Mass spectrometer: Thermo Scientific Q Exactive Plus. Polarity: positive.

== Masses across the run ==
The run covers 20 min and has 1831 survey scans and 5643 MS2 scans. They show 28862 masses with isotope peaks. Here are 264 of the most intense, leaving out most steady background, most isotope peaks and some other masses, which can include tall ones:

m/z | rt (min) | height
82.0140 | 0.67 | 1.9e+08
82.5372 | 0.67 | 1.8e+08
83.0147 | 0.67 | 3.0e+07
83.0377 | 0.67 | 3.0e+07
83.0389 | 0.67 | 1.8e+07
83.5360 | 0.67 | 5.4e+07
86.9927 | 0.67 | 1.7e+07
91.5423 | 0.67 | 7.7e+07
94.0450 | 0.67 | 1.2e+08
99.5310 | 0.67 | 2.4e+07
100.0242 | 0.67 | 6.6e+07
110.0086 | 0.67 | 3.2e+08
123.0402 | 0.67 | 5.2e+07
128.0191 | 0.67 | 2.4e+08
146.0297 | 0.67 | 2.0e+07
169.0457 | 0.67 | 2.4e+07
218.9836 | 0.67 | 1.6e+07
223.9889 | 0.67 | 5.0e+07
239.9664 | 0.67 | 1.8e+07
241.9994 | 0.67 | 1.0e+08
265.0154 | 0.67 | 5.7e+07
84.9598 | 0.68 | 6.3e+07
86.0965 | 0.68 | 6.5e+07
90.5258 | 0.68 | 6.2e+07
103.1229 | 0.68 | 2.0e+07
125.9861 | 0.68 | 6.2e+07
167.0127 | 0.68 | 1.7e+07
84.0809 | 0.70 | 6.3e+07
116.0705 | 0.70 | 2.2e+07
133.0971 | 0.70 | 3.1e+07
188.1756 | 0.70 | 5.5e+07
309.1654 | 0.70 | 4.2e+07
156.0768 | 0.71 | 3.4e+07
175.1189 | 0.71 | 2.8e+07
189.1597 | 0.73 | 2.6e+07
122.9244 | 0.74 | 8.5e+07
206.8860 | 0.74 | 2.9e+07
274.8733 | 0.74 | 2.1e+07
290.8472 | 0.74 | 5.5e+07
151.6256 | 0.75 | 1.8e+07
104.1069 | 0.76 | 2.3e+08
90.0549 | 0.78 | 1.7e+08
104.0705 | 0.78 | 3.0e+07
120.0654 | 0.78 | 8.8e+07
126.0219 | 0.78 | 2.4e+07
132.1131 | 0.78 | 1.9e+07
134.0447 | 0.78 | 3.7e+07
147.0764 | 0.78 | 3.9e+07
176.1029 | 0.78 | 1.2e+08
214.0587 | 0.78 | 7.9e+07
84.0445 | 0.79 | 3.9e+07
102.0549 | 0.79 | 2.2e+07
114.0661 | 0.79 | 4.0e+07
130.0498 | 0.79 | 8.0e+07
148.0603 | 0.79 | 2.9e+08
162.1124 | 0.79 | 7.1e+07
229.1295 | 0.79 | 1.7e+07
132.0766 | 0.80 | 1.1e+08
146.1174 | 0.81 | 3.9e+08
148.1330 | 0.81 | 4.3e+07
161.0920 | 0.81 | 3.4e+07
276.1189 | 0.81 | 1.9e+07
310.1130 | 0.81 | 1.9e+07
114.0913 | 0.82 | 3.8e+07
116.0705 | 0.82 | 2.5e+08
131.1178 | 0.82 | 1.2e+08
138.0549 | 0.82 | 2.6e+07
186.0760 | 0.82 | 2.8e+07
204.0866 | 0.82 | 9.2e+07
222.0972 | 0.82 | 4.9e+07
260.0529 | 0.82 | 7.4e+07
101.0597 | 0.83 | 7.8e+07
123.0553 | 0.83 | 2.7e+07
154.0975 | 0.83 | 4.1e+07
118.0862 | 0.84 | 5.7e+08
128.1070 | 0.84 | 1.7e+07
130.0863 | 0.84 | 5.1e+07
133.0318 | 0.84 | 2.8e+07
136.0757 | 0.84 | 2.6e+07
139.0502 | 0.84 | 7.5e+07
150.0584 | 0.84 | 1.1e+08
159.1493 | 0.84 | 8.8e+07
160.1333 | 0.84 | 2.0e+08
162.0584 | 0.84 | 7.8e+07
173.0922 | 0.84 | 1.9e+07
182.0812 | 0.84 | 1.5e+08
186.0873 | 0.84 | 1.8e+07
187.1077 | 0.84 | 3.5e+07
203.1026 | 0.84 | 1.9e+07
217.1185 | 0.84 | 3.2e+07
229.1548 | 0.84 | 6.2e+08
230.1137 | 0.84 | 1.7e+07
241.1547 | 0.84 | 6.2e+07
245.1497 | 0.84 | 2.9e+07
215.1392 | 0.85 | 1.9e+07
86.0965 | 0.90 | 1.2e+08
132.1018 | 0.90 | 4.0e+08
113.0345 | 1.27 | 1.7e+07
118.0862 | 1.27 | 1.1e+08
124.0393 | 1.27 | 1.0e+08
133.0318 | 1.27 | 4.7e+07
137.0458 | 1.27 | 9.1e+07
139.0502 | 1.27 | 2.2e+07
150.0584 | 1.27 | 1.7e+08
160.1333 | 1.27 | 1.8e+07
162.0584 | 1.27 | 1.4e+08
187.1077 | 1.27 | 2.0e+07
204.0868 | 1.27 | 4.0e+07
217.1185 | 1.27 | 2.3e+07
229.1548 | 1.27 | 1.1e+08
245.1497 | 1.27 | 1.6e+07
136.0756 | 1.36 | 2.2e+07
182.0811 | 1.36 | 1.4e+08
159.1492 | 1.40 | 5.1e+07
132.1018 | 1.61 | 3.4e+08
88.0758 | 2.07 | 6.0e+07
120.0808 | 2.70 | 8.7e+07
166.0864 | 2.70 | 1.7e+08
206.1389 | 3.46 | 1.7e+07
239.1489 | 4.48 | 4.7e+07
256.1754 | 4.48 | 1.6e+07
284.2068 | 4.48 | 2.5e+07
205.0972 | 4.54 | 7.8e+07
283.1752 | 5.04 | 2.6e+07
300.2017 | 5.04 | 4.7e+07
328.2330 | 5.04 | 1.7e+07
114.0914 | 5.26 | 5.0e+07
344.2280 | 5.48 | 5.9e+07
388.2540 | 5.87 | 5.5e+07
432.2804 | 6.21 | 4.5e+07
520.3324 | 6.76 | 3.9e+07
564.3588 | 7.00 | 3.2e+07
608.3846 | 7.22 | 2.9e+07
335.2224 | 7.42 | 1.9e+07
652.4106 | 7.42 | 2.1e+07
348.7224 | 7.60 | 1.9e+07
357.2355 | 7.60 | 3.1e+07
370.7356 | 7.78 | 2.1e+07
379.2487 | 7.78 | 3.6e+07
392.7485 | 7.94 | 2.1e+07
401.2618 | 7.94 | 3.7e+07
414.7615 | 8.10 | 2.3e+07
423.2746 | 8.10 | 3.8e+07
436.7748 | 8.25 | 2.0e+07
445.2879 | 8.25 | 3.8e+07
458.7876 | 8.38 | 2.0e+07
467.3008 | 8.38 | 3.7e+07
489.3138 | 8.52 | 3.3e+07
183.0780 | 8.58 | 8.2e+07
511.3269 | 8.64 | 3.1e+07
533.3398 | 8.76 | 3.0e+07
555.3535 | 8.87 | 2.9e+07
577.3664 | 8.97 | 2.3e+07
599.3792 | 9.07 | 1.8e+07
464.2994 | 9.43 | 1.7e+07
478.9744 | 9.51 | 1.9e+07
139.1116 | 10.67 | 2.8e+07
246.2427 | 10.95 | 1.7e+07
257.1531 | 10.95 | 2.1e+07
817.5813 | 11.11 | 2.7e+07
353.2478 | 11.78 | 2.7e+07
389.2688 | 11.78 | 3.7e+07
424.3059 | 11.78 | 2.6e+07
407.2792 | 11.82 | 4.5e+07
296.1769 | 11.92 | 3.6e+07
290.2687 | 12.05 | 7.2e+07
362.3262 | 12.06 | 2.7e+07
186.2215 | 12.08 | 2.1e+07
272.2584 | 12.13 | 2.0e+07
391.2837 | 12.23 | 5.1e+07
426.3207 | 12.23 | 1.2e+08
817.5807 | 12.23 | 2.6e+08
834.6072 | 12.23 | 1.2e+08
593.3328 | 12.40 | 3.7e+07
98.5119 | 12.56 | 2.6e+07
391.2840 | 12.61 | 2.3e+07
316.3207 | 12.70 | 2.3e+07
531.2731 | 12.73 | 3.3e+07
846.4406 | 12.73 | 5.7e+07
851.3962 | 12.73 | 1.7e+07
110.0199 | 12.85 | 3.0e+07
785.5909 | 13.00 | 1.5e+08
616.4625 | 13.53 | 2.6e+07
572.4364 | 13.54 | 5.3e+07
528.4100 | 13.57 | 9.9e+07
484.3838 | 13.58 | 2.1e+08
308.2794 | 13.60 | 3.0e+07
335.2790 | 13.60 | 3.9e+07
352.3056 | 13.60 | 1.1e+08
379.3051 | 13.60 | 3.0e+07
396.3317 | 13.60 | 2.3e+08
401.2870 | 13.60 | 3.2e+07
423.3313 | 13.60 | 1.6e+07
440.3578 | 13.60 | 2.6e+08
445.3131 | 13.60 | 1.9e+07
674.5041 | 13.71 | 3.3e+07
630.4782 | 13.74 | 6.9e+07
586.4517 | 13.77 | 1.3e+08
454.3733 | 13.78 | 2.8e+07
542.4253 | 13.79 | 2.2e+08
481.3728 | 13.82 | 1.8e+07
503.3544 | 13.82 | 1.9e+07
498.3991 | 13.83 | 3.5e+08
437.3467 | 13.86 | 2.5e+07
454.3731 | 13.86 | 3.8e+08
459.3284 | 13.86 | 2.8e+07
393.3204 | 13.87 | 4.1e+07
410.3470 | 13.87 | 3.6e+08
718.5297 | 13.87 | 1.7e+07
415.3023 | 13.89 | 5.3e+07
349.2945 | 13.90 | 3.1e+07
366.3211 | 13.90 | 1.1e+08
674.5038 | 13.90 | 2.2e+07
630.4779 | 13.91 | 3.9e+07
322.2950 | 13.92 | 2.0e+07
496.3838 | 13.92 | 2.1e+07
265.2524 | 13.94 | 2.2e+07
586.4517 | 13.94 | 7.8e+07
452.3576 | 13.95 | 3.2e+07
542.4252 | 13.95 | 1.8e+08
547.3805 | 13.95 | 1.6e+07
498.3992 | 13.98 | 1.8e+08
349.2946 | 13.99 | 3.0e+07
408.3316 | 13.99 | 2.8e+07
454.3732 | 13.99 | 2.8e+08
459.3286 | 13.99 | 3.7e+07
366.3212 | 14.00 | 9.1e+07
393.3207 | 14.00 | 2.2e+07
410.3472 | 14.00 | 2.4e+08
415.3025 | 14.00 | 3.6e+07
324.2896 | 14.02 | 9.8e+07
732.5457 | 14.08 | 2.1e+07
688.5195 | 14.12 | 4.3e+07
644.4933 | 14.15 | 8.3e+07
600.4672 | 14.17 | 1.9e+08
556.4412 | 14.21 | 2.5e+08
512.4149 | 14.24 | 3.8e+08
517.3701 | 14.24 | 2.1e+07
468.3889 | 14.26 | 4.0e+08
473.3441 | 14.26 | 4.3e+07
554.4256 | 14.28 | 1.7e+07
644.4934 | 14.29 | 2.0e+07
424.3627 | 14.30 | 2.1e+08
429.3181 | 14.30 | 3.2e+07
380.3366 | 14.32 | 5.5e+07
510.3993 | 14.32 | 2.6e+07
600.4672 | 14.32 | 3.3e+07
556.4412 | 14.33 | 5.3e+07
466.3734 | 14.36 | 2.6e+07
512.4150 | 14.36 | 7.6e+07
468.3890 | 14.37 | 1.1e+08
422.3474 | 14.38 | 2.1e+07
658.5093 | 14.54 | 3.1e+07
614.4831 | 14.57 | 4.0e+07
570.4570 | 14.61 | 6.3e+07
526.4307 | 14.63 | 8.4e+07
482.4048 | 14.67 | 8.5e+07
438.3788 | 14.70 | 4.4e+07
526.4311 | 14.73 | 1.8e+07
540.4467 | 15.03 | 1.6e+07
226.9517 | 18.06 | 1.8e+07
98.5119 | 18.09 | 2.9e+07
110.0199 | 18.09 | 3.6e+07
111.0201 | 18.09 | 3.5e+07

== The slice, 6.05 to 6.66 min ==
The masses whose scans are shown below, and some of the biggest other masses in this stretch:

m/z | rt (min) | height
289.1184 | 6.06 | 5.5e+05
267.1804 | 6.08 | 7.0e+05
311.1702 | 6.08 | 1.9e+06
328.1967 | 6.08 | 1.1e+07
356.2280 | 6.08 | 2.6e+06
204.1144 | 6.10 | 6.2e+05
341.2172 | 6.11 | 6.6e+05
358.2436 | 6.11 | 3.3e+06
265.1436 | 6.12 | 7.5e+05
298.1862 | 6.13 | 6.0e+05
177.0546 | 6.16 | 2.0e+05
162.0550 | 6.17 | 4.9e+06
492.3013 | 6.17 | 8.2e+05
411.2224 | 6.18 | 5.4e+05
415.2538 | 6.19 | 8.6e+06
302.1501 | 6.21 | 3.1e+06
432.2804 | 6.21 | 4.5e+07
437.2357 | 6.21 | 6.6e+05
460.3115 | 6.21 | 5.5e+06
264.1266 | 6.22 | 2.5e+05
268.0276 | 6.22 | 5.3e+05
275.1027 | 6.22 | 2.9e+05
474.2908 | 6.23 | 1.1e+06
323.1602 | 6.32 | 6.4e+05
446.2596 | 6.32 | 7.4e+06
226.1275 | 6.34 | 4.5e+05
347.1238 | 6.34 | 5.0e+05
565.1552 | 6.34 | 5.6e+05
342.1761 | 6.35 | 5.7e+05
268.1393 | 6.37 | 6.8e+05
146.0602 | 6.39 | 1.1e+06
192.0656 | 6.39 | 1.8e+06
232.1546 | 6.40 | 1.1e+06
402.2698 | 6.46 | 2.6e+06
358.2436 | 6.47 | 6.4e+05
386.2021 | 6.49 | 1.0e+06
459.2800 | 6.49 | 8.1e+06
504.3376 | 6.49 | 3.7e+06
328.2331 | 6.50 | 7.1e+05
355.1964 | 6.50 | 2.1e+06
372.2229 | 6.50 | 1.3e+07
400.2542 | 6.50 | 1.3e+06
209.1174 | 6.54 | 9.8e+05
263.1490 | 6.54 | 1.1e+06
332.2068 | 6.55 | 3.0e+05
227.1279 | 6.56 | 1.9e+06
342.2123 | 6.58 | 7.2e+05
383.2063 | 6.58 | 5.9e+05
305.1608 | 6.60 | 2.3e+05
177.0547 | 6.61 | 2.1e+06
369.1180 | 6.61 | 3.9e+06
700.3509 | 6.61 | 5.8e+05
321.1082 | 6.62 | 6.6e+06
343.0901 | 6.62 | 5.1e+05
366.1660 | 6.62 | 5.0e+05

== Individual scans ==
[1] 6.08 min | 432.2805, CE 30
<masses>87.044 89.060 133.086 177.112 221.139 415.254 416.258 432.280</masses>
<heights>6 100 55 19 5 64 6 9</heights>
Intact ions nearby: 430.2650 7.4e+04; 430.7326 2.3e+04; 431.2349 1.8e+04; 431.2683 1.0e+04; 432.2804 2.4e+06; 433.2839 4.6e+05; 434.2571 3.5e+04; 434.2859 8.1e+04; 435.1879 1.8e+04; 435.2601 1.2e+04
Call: Neutral losses: NH3 to 415.254. [M+NH4]+ of C18H38O10, probably Nonaethylene glycol, OCCOCCOCCOCCOCCOCCOCCOCCOCCO. Estimated probability 0.87. Class: Organooxygen compounds.
Chance of each structure for C18H38O10 [M+NH4]+:
Nonaethylene glycol, OCCOCCOCCOCCOCCOCCOCCOCCOCCO 87%
none of these 13%

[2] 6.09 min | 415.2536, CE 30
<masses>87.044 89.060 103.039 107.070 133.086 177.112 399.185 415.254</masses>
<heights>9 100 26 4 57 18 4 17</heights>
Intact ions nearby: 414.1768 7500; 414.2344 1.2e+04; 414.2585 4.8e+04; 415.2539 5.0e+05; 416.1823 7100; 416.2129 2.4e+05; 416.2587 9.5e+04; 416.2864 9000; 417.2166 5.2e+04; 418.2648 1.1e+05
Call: Comes out with scan 1, and together they fit one molecule, C18H38O10, as [M+NH4]+ there and [M+H]+ here. Tentative: Nonaethylene glycol (C18H38O10, [M+H]+), OCCOCCOCCOCCOCCOCCOCCOCCOCCO, or a close isomer. Compound class: Organic oxygen compounds / Organooxygen compounds.

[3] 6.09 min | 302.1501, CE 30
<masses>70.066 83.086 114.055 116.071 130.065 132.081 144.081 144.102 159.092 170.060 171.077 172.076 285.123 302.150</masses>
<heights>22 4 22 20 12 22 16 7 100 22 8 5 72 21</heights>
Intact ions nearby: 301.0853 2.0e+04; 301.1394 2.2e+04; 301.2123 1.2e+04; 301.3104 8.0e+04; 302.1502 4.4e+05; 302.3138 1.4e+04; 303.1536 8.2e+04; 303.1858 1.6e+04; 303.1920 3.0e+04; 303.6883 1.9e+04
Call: Level 3: C16H19N3O3 | [M+H]+ | trp-pro or isomer | NC(Cc1c[nH]c2ccccc12)C(=O)N1CCCC1C(=O)O. Class: Organic acids and derivatives > Carboxylic acids and derivatives.

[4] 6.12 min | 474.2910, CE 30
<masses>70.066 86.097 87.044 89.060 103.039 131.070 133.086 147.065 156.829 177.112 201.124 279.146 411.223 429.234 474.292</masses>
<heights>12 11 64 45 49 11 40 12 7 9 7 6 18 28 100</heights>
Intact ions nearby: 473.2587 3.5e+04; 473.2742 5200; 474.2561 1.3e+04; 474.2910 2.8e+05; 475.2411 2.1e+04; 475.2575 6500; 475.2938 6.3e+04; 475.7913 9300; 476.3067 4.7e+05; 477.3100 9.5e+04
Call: Ion C20H44NO11+, likely [M+NH4]+ of C20H40O11; structure open. Estimated probability 0.94.
Chance of each structure for C20H40O11 [M+NH4]+:
CCOC(=O)COCCOCCOCCOCCOCCOCCOCCOCCO (in silico) 11%
COC(=O)CCOCCOCCOCCOCCOCCOCCOCCOCCO 4%
none of these 85%

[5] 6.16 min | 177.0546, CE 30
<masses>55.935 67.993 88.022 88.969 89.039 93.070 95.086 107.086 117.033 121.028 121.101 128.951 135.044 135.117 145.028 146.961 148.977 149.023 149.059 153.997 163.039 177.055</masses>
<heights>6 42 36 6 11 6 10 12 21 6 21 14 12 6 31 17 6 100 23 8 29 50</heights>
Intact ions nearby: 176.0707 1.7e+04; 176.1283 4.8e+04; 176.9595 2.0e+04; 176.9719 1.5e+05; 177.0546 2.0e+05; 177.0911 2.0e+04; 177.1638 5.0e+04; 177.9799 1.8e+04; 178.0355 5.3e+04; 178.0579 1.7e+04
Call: Composition C10H9O3+; not identified further. May be an in-source fragment. Estimated probability 0.92.

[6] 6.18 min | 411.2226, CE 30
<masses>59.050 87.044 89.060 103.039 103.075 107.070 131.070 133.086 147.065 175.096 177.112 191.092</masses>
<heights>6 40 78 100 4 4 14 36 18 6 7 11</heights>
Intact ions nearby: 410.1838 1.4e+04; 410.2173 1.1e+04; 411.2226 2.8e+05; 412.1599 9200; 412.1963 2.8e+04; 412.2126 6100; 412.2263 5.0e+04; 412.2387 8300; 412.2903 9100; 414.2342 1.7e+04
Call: Elutes with scan 4, whose fragments include this mass, so it may be a piece formed before the scan. From this scan alone: Composition C18H35O10+; not identified further. Estimated probability 0.99.

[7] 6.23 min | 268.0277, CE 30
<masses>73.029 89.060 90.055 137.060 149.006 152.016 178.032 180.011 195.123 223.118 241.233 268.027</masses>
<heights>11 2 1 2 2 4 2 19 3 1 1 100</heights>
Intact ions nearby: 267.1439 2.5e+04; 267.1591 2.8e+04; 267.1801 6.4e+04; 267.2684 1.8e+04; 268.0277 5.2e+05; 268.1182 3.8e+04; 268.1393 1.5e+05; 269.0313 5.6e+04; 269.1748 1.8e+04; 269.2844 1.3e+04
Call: The ion is best explained as C11H10NO5S+.

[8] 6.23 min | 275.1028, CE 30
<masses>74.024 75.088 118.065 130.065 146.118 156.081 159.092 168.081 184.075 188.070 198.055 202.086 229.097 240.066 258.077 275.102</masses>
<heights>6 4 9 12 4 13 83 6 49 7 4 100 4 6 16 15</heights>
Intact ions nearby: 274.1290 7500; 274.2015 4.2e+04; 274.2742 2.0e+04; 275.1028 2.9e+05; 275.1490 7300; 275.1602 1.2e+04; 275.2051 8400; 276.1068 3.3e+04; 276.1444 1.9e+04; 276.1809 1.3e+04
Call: Formula C14H14N2O4 ([M+H]+), rings plus double bonds: 9. No structure assigned.

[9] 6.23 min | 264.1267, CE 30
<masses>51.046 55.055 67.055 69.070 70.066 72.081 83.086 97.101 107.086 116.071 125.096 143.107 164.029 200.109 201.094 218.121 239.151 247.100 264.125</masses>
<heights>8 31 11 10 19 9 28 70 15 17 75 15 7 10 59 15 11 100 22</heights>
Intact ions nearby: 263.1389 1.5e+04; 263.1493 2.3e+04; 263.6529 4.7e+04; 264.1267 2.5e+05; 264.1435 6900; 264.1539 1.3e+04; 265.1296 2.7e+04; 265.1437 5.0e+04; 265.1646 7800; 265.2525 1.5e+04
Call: Ion C11H22NO4S+, likely [M+H]+ of C11H21NO4S; structure open. Estimated probability 0.98. Class: Carboxylic acids and derivatives.
Chance of each structure for C11H21NO4S [M+H]+:
8-(2-amino-2-carboxyethyl)sulfanyloctanoic acid, NC(CSCCCCCCCC(=O)O)C(=O)O 28%
CCCCCC(CC(=O)O)SCC(N)C(=O)O (in silico) 5%
none of these 67%

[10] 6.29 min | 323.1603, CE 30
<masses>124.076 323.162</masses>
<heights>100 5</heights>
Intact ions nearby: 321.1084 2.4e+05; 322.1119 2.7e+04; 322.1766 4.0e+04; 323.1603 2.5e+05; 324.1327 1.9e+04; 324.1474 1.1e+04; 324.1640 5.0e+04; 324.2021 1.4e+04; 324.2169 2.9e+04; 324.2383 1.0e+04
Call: Composition C16H23N2O5+; not identified further. Estimated probability 0.98.

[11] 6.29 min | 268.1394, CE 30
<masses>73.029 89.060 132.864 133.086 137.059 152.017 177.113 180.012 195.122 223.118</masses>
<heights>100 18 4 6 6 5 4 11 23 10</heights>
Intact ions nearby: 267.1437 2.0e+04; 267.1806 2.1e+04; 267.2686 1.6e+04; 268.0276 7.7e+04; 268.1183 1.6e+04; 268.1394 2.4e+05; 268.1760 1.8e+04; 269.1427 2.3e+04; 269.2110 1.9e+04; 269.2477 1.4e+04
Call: Ion C10H22NO7+, likely [M+NH4]+ of C10H18O7; structure open. Estimated probability 0.94. Class: Carboxylic acids and derivatives.
Chance of each structure for C10H18O7 [M+NH4]+:
2-[2-[2-(2-formyloxyethoxy)ethoxy]ethoxy]ethyl formate, O=COCCOCCOCCOCCOC=O 44%
O=CC(=O)OCCOCCOCCOCCO (in silico) 6%
none of these 50%

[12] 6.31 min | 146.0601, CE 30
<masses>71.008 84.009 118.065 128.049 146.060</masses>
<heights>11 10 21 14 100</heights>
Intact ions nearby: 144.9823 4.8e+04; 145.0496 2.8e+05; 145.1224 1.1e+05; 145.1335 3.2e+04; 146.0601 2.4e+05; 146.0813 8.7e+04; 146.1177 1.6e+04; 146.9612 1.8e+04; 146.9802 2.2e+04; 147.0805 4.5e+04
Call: Composition C9H8NO+; not identified further. Estimated probability 0.96. Class: Quinolines and derivatives.

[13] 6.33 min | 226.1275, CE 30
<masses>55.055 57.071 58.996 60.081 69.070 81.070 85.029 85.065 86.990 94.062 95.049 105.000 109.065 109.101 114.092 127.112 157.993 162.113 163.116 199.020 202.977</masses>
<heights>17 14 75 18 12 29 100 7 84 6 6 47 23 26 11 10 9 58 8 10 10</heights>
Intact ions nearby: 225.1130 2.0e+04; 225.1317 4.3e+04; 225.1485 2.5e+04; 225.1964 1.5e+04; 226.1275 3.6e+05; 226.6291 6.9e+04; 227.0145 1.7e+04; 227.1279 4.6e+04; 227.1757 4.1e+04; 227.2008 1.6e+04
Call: Neutral losses: CH2O2 + H2O to 162.113. Fragments with one fitting formula: 162.113 C7H16NO3+, 109.101 C8H13+, 109.065 C7H9O+, 81.070 C6H9+, 60.081 C3H10N+. No formula scored well. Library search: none.

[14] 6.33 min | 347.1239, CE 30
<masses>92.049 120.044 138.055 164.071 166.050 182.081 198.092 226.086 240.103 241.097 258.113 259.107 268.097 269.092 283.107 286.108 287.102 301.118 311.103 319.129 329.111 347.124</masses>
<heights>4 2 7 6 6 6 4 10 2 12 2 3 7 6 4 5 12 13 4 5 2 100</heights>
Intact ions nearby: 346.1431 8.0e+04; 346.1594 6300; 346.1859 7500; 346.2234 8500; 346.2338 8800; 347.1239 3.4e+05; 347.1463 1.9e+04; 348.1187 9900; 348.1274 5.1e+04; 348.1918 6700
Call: Ion C17H19N2O6+, likely [M+H]+ of C17H18N2O6; structure open. Estimated probability 0.81.

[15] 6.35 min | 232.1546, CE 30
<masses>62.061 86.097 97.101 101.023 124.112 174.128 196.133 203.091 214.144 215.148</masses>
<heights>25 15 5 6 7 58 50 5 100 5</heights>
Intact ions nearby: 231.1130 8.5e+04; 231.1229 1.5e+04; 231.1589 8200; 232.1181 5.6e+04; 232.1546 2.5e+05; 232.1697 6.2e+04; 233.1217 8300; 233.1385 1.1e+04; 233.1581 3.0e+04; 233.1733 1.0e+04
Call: Composition C11H22NO4+; not identified further. Estimated probability 0.99.

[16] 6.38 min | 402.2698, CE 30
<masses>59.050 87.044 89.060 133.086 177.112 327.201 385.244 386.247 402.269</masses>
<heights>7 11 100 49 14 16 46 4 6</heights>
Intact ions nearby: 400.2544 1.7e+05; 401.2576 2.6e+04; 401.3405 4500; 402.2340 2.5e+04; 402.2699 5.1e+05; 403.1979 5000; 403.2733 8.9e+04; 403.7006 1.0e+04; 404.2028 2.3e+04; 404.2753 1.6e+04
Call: Ion C17H40NO9+, likely [M+NH4]+ of C17H36O9; structure open. Estimated probability 0.95. Class: Organooxygen compounds.
Chance of each structure for C17H36O9 [M+NH4]+:
COCCOCCOCCOCCOCCOCCOCCOCCO 23%
OCCOCCOCCOCCCOCCOCCOCCOCCO (in silico) 6%
OCCOCCOCCCOCCOCCOCCOCCOCCO (in silico) 3%
none of these 68%

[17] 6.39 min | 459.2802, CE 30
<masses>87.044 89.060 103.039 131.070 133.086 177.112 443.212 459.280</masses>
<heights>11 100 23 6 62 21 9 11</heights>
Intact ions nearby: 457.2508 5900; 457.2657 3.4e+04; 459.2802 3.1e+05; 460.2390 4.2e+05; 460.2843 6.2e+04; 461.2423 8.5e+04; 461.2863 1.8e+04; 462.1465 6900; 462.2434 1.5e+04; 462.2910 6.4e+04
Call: Composition C20H43O11+; not identified further. Estimated probability 0.98. Class: Organooxygen compounds.

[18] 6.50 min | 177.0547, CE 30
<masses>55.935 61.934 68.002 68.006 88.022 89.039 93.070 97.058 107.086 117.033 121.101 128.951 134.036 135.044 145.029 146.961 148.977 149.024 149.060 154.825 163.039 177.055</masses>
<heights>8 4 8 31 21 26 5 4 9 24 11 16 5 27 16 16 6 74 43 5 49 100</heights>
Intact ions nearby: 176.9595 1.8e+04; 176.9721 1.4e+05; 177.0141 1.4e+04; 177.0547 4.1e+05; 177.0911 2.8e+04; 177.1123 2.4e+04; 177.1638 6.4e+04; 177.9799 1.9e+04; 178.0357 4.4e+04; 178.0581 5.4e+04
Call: Neutral losses: CO to 149.060, C2H4 to 149.024, C2H2O to 135.044, C2H4O2 to 117.033. Composition C10H9O3+; not identified further. Estimated probability 0.99.
Chance of each structure:
IsoFerulic acid, COc1ccc(C=CC(=O)O)cc1O as [M+H-H2O]+ 23%
Methyl caffeate, COC(=O)C=Cc1ccc(O)c(O)c1 as [M+H-H2O]+ 10%
4-phenyl-3,6-dioxabicyclo[3.1.0]hexan-2-one, O=C1OC(c2ccccc2)C2OC12 as [M+H]+ 3%
none of these 64%

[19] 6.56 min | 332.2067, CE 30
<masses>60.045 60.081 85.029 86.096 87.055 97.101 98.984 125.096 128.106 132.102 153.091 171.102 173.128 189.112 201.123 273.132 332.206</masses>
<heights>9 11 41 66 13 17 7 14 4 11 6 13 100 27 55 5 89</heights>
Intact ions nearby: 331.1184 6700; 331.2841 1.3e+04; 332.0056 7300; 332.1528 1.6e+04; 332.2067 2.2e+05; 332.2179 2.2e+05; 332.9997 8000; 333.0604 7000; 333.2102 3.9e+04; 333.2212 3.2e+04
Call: Tentative composition C16H30NO6+. Estimated probability 0.59. The spectrum may be mixed.

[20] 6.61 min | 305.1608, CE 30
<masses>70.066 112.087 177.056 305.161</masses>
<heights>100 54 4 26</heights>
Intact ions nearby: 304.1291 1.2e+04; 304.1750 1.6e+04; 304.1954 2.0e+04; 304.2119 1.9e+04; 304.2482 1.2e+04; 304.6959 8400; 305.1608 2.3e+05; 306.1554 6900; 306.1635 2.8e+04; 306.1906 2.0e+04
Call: Tentative composition C15H21N4O3+. Estimated probability 0.54.
Chance of each structure for C15H20N4O3 [M+H]+:
COc1cc(C=CC(=O)NC2CCCN2C(=N)N)ccc1O (in silico) 13%
none of these 87%

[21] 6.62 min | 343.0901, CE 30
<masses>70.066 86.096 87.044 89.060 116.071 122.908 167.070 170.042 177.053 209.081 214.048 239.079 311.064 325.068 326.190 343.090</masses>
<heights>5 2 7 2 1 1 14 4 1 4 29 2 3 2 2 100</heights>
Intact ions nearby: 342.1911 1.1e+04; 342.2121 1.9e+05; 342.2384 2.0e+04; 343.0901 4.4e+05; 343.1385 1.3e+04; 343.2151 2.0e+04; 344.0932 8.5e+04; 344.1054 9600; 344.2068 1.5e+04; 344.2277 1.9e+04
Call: Neutral losses: C5H7NO3 to 214.048. Tentative composition C15H16N2NaO6+. Estimated probability 0.65.

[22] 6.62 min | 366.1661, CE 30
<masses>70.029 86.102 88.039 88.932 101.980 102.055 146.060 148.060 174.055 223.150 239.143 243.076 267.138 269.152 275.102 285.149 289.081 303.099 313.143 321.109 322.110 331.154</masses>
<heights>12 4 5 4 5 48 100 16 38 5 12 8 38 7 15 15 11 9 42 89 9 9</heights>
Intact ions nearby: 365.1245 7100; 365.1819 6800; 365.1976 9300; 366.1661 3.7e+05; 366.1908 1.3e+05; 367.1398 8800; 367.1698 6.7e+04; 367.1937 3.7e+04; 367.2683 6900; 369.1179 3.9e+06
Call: Neutral losses: C2H7N to 321.109, C3H9NO2 to 275.102. Fragments with one fitting formula: 102.055 C4H8NO2+, 70.029 C3H4NO+. Ranked ion formulas (unconfirmed): C17H24N3O6+ 0.76. The first would be C17H23N3O6 as [M+H]+. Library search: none.

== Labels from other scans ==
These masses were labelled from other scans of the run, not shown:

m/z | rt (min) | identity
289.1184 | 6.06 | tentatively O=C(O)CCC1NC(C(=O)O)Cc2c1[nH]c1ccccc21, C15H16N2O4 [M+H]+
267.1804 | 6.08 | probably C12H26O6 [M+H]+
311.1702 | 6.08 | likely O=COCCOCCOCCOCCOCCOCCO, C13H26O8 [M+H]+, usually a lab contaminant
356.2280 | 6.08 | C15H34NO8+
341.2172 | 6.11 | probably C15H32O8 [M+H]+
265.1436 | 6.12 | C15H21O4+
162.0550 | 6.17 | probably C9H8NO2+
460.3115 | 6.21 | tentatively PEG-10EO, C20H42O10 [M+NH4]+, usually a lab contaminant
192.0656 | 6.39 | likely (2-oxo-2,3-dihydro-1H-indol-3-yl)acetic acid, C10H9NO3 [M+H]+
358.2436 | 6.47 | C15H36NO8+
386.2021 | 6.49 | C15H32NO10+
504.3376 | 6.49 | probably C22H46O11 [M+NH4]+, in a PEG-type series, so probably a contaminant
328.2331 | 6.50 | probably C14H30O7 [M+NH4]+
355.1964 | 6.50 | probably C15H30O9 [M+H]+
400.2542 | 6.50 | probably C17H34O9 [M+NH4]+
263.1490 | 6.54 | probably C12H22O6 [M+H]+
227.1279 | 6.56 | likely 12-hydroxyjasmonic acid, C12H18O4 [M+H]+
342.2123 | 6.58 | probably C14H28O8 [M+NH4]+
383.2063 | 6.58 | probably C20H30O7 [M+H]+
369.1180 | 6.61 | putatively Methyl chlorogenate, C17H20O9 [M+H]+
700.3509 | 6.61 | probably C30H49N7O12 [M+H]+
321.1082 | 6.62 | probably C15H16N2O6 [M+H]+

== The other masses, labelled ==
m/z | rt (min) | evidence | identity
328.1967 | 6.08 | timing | probably [M+NH4]+ of the molecule that gives 311.1702 (likely O=COCCOCCOCCOCCOCCOCCO), usually a lab contaminant
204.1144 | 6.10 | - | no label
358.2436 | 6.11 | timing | probably [M+NH4]+ of the molecule that gives 341.2172 (C15H32O8)
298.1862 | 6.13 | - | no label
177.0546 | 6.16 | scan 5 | C10H9O3+
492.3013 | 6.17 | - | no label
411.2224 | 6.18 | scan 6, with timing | C18H35O10+, probably an in-source fragment of the molecule that gives 474.2908 (C20H40O11)
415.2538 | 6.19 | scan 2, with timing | probably [M+H]+ of the molecule that gives 432.2804 (likely Nonaethylene glycol), usually a lab contaminant
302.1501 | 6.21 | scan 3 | tentatively trp-pro or an isomer, C16H19N3O3 [M+H]+
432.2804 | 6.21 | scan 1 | likely Nonaethylene glycol, C18H38O10 [M+NH4]+, usually a lab contaminant
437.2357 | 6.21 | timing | probably [M+Na]+ of the molecule that gives 432.2804 (likely Nonaethylene glycol), usually a lab contaminant
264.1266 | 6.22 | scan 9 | probably C11H21NO4S [M+H]+
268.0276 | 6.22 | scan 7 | C11H10NO5S+
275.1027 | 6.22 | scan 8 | probably C14H14N2O4 [M+H]+
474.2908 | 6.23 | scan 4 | probably C20H40O11 [M+NH4]+
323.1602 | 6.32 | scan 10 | C16H23N2O5+
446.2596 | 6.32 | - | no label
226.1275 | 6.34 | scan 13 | no label
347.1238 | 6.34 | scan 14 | probably C17H18N2O6 [M+H]+
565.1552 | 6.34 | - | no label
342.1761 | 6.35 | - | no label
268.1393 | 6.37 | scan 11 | probably C10H18O7 [M+NH4]+
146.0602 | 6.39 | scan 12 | C9H8NO+
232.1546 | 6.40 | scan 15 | C11H22NO4+
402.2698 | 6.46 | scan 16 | probably C17H36O9 [M+NH4]+
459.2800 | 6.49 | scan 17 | C20H43O11+, in a PEG-type series, so probably a contaminant
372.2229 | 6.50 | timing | probably [M+NH4]+ of the molecule that gives 355.1964 (C15H30O9)
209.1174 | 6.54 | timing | probably [M+H-H2O]+ of the molecule that gives 227.1279 (likely 12-hydroxyjasmonic acid)
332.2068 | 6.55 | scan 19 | tentatively C16H30NO6+ (the spectrum may be mixed)
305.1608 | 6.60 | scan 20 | tentatively C15H21N4O3+
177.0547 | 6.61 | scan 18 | C10H9O3+
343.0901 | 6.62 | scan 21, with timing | probably [M+Na]+ of the molecule that gives 321.1082 (C15H16N2O6)
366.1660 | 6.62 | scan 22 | no label

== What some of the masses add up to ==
- At 6.08 min, 2 masses probably come from one molecule, likely O=COCCOCCOCCOCCOCCOCCO (C13H26O8), usually a lab contaminant: 311.1702 [M+H]+ and 328.1967 [M+NH4]+.
- At 6.11 min, 2 masses probably come from one molecule, C15H32O8: 341.2172 [M+H]+ and 358.2436 [M+NH4]+.
- At 6.21 min, 3 masses probably come from one molecule, likely Nonaethylene glycol (C18H38O10), usually a lab contaminant: 432.2804 [M+NH4]+, 415.2538 [M+H]+ and 437.2357 [M+Na]+.
- At 6.23 min, 2 masses probably come from one molecule, C20H40O11: 474.2908 [M+NH4]+ and 411.2224 fragment.
- At 6.50 min, 2 masses probably come from one molecule, C15H30O9: 355.1964 [M+H]+ and 372.2229 [M+NH4]+.
- At 6.56 min, 2 masses probably come from one molecule, likely 12-hydroxyjasmonic acid (C12H18O4): 227.1279 [M+H]+ and 209.1174 [M+H-H2O]+.
- At 6.62 min, 2 masses probably come from one molecule, C15H16N2O6: 321.1082 [M+H]+ and 343.0901 [M+Na]+.